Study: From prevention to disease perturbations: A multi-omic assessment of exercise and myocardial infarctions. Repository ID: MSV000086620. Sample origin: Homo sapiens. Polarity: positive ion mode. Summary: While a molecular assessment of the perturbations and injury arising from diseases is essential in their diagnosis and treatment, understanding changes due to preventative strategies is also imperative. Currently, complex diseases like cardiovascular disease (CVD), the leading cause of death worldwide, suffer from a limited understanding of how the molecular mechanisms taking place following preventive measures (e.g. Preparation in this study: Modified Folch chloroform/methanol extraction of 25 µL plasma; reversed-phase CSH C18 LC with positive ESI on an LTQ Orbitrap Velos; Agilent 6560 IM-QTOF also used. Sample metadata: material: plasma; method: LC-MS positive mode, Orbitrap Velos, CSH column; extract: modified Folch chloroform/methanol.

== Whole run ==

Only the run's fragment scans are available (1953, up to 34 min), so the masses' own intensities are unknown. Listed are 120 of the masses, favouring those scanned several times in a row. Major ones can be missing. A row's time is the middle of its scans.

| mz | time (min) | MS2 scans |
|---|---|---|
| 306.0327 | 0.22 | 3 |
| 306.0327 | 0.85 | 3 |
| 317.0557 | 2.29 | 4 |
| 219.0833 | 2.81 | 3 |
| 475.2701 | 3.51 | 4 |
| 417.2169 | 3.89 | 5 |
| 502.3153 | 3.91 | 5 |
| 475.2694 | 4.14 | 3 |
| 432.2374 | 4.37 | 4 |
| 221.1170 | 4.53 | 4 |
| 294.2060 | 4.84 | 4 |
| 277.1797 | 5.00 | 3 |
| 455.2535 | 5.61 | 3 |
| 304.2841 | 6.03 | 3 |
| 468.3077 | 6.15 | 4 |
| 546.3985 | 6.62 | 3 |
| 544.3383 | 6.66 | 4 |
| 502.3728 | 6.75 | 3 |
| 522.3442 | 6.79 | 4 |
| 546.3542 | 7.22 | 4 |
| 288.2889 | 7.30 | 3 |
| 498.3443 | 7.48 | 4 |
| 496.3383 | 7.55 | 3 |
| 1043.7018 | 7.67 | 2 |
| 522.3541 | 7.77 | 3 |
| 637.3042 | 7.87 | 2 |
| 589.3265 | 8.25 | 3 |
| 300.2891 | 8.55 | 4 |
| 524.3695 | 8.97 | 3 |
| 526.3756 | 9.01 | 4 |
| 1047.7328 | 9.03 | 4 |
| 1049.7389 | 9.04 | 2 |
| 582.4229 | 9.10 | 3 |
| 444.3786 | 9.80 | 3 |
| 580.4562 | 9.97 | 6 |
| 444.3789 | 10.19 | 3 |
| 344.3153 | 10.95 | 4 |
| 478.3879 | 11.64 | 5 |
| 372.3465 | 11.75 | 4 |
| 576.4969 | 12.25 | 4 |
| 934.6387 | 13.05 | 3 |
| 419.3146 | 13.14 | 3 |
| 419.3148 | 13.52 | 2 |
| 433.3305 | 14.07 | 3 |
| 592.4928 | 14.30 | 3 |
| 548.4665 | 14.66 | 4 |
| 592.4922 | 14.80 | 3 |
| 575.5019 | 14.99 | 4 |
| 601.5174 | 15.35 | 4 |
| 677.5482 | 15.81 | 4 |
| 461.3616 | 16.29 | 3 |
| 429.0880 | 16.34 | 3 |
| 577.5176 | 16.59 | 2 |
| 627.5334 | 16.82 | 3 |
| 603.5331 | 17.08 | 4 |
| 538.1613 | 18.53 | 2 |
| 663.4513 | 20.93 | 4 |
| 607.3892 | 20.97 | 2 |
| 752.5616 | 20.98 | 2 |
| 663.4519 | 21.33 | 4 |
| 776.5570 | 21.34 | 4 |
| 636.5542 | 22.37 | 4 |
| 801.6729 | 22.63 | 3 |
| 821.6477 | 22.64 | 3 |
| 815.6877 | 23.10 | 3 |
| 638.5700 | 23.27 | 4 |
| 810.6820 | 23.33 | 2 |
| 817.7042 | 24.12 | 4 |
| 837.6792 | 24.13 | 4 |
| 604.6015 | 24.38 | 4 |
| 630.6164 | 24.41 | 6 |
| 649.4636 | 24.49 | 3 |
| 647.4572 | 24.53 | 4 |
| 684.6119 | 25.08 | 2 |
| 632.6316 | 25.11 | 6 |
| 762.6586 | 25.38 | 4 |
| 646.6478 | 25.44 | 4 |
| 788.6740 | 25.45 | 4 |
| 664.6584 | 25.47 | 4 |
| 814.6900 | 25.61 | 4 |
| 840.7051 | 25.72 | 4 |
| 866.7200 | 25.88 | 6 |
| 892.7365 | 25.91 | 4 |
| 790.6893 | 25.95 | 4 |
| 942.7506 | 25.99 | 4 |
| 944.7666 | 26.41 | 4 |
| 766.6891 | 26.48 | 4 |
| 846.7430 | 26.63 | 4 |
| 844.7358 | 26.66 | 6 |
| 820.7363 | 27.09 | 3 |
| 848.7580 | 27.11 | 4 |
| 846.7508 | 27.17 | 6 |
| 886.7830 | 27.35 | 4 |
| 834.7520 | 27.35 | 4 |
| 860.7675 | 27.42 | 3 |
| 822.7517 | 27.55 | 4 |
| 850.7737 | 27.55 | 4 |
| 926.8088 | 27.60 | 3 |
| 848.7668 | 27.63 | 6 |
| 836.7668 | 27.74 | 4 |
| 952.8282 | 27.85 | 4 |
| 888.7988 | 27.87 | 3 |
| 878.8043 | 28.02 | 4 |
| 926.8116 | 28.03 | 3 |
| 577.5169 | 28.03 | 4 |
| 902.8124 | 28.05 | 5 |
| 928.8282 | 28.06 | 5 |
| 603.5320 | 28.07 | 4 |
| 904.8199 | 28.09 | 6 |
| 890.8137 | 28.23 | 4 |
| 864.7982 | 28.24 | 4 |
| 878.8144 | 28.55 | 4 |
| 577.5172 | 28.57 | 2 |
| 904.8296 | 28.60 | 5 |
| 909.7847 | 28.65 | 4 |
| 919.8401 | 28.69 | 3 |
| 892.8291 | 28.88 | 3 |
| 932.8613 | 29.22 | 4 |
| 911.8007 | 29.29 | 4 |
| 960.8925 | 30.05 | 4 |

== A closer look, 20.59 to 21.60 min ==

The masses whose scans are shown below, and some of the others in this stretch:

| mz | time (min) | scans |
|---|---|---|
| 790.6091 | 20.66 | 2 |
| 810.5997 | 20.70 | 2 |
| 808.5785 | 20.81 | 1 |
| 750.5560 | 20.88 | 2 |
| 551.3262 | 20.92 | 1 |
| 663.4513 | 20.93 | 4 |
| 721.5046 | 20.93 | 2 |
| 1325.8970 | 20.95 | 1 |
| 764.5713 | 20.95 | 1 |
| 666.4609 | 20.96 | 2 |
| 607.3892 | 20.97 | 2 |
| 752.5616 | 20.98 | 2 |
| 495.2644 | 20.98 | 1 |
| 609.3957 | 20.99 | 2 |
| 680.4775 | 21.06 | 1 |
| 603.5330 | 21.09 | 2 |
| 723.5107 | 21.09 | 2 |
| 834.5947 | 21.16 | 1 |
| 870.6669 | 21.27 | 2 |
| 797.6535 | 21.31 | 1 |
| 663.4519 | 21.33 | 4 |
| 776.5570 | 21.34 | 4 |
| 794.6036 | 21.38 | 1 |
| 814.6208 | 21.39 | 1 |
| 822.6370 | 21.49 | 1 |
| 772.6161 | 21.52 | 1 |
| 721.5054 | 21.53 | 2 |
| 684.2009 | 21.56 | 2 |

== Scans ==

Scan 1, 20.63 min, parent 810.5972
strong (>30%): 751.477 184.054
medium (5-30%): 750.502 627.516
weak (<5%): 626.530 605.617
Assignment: Tentative composition C46H85NO8P+. This scan alone may not settle the call.

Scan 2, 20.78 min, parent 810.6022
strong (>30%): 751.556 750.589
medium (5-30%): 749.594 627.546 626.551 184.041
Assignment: Tentative composition C46H85NO8P+.

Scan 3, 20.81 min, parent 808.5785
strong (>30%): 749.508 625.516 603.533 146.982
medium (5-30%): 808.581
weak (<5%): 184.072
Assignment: Tentative composition C44H84NNaO8P+.
Fragment ions:
  146.982 C2H5NaO4P+
  749.508 C41H75NaO8P+
  808.581 C44H84NNaO8P+ (precursor)

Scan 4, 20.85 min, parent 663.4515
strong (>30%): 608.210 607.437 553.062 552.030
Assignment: The ion is C42H64O4P+. This scan alone may not settle the call. Much of the strong signal is not assigned to this ion.

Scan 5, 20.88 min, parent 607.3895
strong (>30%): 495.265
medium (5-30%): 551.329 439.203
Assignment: C38H56O4P+; most likely C38H55O4P as [M+H]+. No structure assigned. Class: Organic phosphoric acids and derivatives.
Ranked candidates for C38H55O4P [M+H]+:
  CC(C)(C)c1ccc(OP(=O)(Oc2ccc(C(C)(C)C)cc2C(C)(C)C)Oc2ccc(C(C)(C)C)cc2C(C)(C)C)cc1 (in silico): 0.16
  (2-tert-butylphenyl) bis(2,4-ditert-butylphenyl) phosphate, CC(C)(C)c1ccc(OP(=O)(Oc2ccccc2C(C)(C)C)Oc2ccc(C(C)(C)C)cc2C(C)(C)C)c(C(C)(C)C)c1: 0.04
  something else: 0.80
Fragment ions:
  439.203 C26H32O4P+
  495.265 C30H40O4P+
  551.329 C34H48O4P+

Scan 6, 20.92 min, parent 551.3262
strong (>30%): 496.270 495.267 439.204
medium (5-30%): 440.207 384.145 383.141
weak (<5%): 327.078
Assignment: C34H48O4P+; most likely C34H47O4P as [M+H]+. No structure assigned.
Ranked candidates for C34H47O4P [M+H]+:
  bis(2,4-ditert-butylphenyl) phenyl phosphate, CC(C)(C)c1ccc(OP(=O)(Oc2ccccc2)Oc2ccc(C(C)(C)C)cc2C(C)(C)C)c(C(C)(C)C)c1: 0.28
  CC(C)(C)c1ccc(OP(=O)(Oc2ccc(C(C)(C)C)cc2)Oc2ccc(C(C)(C)C)cc2C(C)(C)C)cc1 (in silico): 0.03
  something else: 0.69
Fragment ions:
  327.078 C18H16O4P+
  383.141 C22H24O4P+
  439.204 C26H32O4P+
  495.267 C30H40O4P+

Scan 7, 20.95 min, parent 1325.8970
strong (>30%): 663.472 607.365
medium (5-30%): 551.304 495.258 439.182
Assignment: Tentative composition C84H127O8P2+. Another ion of the same compound would help confirm this. Much of the strong signal is not assigned to this ion.

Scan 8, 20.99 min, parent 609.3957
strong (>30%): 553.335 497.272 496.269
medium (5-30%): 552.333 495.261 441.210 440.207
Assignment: Tentative composition C38H56O4P+. The selected precursor is its M+2 isotope peak.

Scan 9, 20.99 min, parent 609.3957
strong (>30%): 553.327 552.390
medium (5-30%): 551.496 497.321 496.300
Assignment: Tentative composition C38H56O4P+. The selected precursor is its M+2 isotope peak.

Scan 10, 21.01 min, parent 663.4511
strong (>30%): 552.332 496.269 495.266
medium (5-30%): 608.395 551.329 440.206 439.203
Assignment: Likely Tris(2,4-di-tert-butylphenyl)phosphate, CC(C)(C)c1ccc(OP(=O)(Oc2ccc(C(C)(C)C)cc2C(C)(C)C)Oc2ccc(C(C)(C)C)cc2C(C)(C)C)c(C(C)(C)C)c1 (C42H63O4P, [M+H]+).

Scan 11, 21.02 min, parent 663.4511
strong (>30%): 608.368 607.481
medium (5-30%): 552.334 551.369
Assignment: The ion is C42H64O4P+. This scan alone may not settle the call. Much of the strong signal is not assigned to this ion.

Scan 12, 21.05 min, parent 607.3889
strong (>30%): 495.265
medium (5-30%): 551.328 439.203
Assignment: C38H56O4P+; most likely C38H55O4P as [M+H]+. No structure assigned. Class: Organic phosphoric acids and derivatives.
Ranked candidates for C38H55O4P [M+H]+:
  CC(C)(C)c1ccc(OP(=O)(Oc2ccc(C(C)(C)C)cc2C(C)(C)C)Oc2ccc(C(C)(C)C)cc2C(C)(C)C)cc1 (in silico): 0.16
  (2-tert-butylphenyl) bis(2,4-ditert-butylphenyl) phosphate, CC(C)(C)c1ccc(OP(=O)(Oc2ccccc2C(C)(C)C)Oc2ccc(C(C)(C)C)cc2C(C)(C)C)c(C(C)(C)C)c1: 0.04
  something else: 0.80
Fragment ions:
  439.203 C26H32O4P+
  495.265 C30H40O4P+
  551.328 C34H48O4P+

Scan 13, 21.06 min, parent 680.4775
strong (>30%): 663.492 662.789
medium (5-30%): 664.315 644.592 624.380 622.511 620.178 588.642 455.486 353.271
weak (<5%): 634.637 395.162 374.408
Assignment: Tentative composition C42H67NO4P+. Another ion of the same compound would help confirm this. Much of the strong signal is not assigned to this ion.

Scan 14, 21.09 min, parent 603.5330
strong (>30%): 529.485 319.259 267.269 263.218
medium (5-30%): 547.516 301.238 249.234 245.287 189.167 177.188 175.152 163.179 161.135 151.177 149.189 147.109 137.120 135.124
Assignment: Tentative composition C39H71O4+. Much of the strong signal is not assigned to this ion.

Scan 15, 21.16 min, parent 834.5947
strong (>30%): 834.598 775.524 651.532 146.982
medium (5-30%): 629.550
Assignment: Tentative composition C46H86NNaO8P+. Class: Glycerophospholipids.
Fragment ions:
  146.982 C2H5NaO4P+
  629.550 C41H73O4+
  775.524 C43H77NaO8P+
  834.598 C46H86NNaO8P+ (precursor)

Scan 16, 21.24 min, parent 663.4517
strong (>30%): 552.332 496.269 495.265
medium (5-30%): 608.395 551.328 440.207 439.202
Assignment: Likely Tris(2,4-di-tert-butylphenyl)phosphate, CC(C)(C)c1ccc(OP(=O)(Oc2ccc(C(C)(C)C)cc2C(C)(C)C)Oc2ccc(C(C)(C)C)cc2C(C)(C)C)c(C(C)(C)C)c1 (C42H63O4P, [M+H]+).

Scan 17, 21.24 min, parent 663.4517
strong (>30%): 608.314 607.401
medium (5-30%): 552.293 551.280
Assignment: The ion is C42H64O4P+. This scan alone may not settle the call. Much of the strong signal is not assigned to this ion.

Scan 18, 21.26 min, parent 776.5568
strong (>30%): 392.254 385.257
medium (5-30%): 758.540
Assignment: Probably PE 40:5, C45H80NO8P, as [M+H-H2O]+. This scan alone may not settle the call.
Fragment ions:
  392.254 C19H39NO5P+

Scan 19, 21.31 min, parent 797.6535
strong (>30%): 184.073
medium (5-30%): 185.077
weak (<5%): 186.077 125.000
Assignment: [M+H]+ of SM 41:3;O2, C46H89N2O6P.
Fragment ions:
  125.000 C2H6O4P+
  184.073 C5H15NO4P+

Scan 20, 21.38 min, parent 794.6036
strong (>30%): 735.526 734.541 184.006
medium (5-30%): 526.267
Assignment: Tentative composition C46H85NO7P+. This scan alone may not settle the call.

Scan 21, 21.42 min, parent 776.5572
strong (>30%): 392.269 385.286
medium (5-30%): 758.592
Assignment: C45H79NO7P+; most likely C45H78NO7P as [M+H]+. No structure assigned. Class: Glycerophospholipids. This scan alone may not settle the call.
Fragment ions:
  385.286 C22H42O3P+

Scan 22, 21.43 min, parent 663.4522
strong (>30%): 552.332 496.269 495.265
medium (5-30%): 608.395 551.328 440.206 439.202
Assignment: Likely Tris(2,4-di-tert-butylphenyl)phosphate, CC(C)(C)c1ccc(OP(=O)(Oc2ccc(C(C)(C)C)cc2C(C)(C)C)Oc2ccc(C(C)(C)C)cc2C(C)(C)C)c(C(C)(C)C)c1 (C42H63O4P, [M+H]+).

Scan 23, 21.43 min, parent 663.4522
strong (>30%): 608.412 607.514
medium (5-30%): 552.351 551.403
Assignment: Likely Tris(2,4-di-tert-butylphenyl)phosphate, CC(C)(C)c1ccc(OP(=O)(Oc2ccc(C(C)(C)C)cc2C(C)(C)C)Oc2ccc(C(C)(C)C)cc2C(C)(C)C)c(C(C)(C)C)c1 (C42H63O4P, [M+H]+). Class: Organic phosphoric acids and derivatives. This scan alone may not settle the call.
Ranked candidates for C42H63O4P [M+H]+:
  Tris(2,4-di-tert-butylphenyl)phosphate, CC(C)(C)c1ccc(OP(=O)(Oc2ccc(C(C)(C)C)cc2C(C)(C)C)Oc2ccc(C(C)(C)C)cc2C(C)(C)C)c(C(C)(C)C)c1: 0.78
  something else: 0.22

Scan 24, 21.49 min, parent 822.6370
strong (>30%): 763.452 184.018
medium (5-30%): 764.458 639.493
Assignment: Tentative composition C48H89NO7P+. This scan alone may not settle the call. Much of the strong signal is not assigned to this ion.

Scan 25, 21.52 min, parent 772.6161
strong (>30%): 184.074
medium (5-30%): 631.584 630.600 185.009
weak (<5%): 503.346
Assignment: Lipid: PC O-36:2 (C44H86NO7P, [M+H]+).

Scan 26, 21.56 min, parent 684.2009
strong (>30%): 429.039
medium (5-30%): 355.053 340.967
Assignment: Likely siloxane background ion. This scan alone may not settle the call.

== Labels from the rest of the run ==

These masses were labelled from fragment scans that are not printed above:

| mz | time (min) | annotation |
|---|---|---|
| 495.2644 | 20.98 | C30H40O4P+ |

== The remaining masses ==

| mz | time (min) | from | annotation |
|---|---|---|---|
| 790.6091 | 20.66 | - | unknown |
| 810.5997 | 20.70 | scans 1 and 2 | tentatively C46H85NO8P+ |
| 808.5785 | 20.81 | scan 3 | tentatively C44H84NNaO8P+ |
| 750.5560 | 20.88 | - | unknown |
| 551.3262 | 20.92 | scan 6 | probably C34H47O4P [M+H]+ |
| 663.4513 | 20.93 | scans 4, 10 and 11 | likely Tris(2,4-di-tert-butylphenyl)phosphate, C42H63O4P [M+H]+, usually a lab contaminant |
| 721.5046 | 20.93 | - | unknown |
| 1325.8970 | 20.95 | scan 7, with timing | probably [2M+H]+ of the molecule that gives 663.4513 (likely Tris(2,4-di-tert-butylphenyl)phosphate), usually a lab contaminant |
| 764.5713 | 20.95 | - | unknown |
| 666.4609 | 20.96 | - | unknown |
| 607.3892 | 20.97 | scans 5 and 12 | probably C38H55O4P [M+H]+ |
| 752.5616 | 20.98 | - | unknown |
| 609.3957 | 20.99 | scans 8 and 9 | perhaps an isotope peak of C38H56O4P+ |
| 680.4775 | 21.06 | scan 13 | tentatively C42H67NO4P+ (the spectrum may be mixed) |
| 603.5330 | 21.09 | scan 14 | tentatively C39H71O4+ (the spectrum may be mixed) |
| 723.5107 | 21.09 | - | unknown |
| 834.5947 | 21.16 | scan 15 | tentatively C46H86NNaO8P+ |
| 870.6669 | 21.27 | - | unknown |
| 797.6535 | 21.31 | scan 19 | SM 41:3;O2, C46H89N2O6P [M+H]+ |
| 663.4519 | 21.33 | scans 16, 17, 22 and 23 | likely Tris(2,4-di-tert-butylphenyl)phosphate, C42H63O4P [M+H]+, usually a lab contaminant |
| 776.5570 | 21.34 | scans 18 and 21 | likely PE 40:5, C45H80NO8P [M+H-H2O]+ |
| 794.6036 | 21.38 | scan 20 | tentatively C46H85NO7P+ |
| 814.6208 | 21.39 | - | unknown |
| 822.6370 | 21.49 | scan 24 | tentatively C48H89NO7P+ (the spectrum may be mixed) |
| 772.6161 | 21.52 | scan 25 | PC O-36:2, C44H86NO7P [M+H]+ |
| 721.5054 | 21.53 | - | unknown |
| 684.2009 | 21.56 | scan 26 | probably a siloxane background ion |

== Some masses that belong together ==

- At 20.93 min, 2 masses probably come from one molecule, likely Tris(2,4-di-tert-butylphenyl)phosphate (C42H63O4P), usually a lab contaminant: 663.4513 [M+H]+ and 1325.8970 [2M+H]+.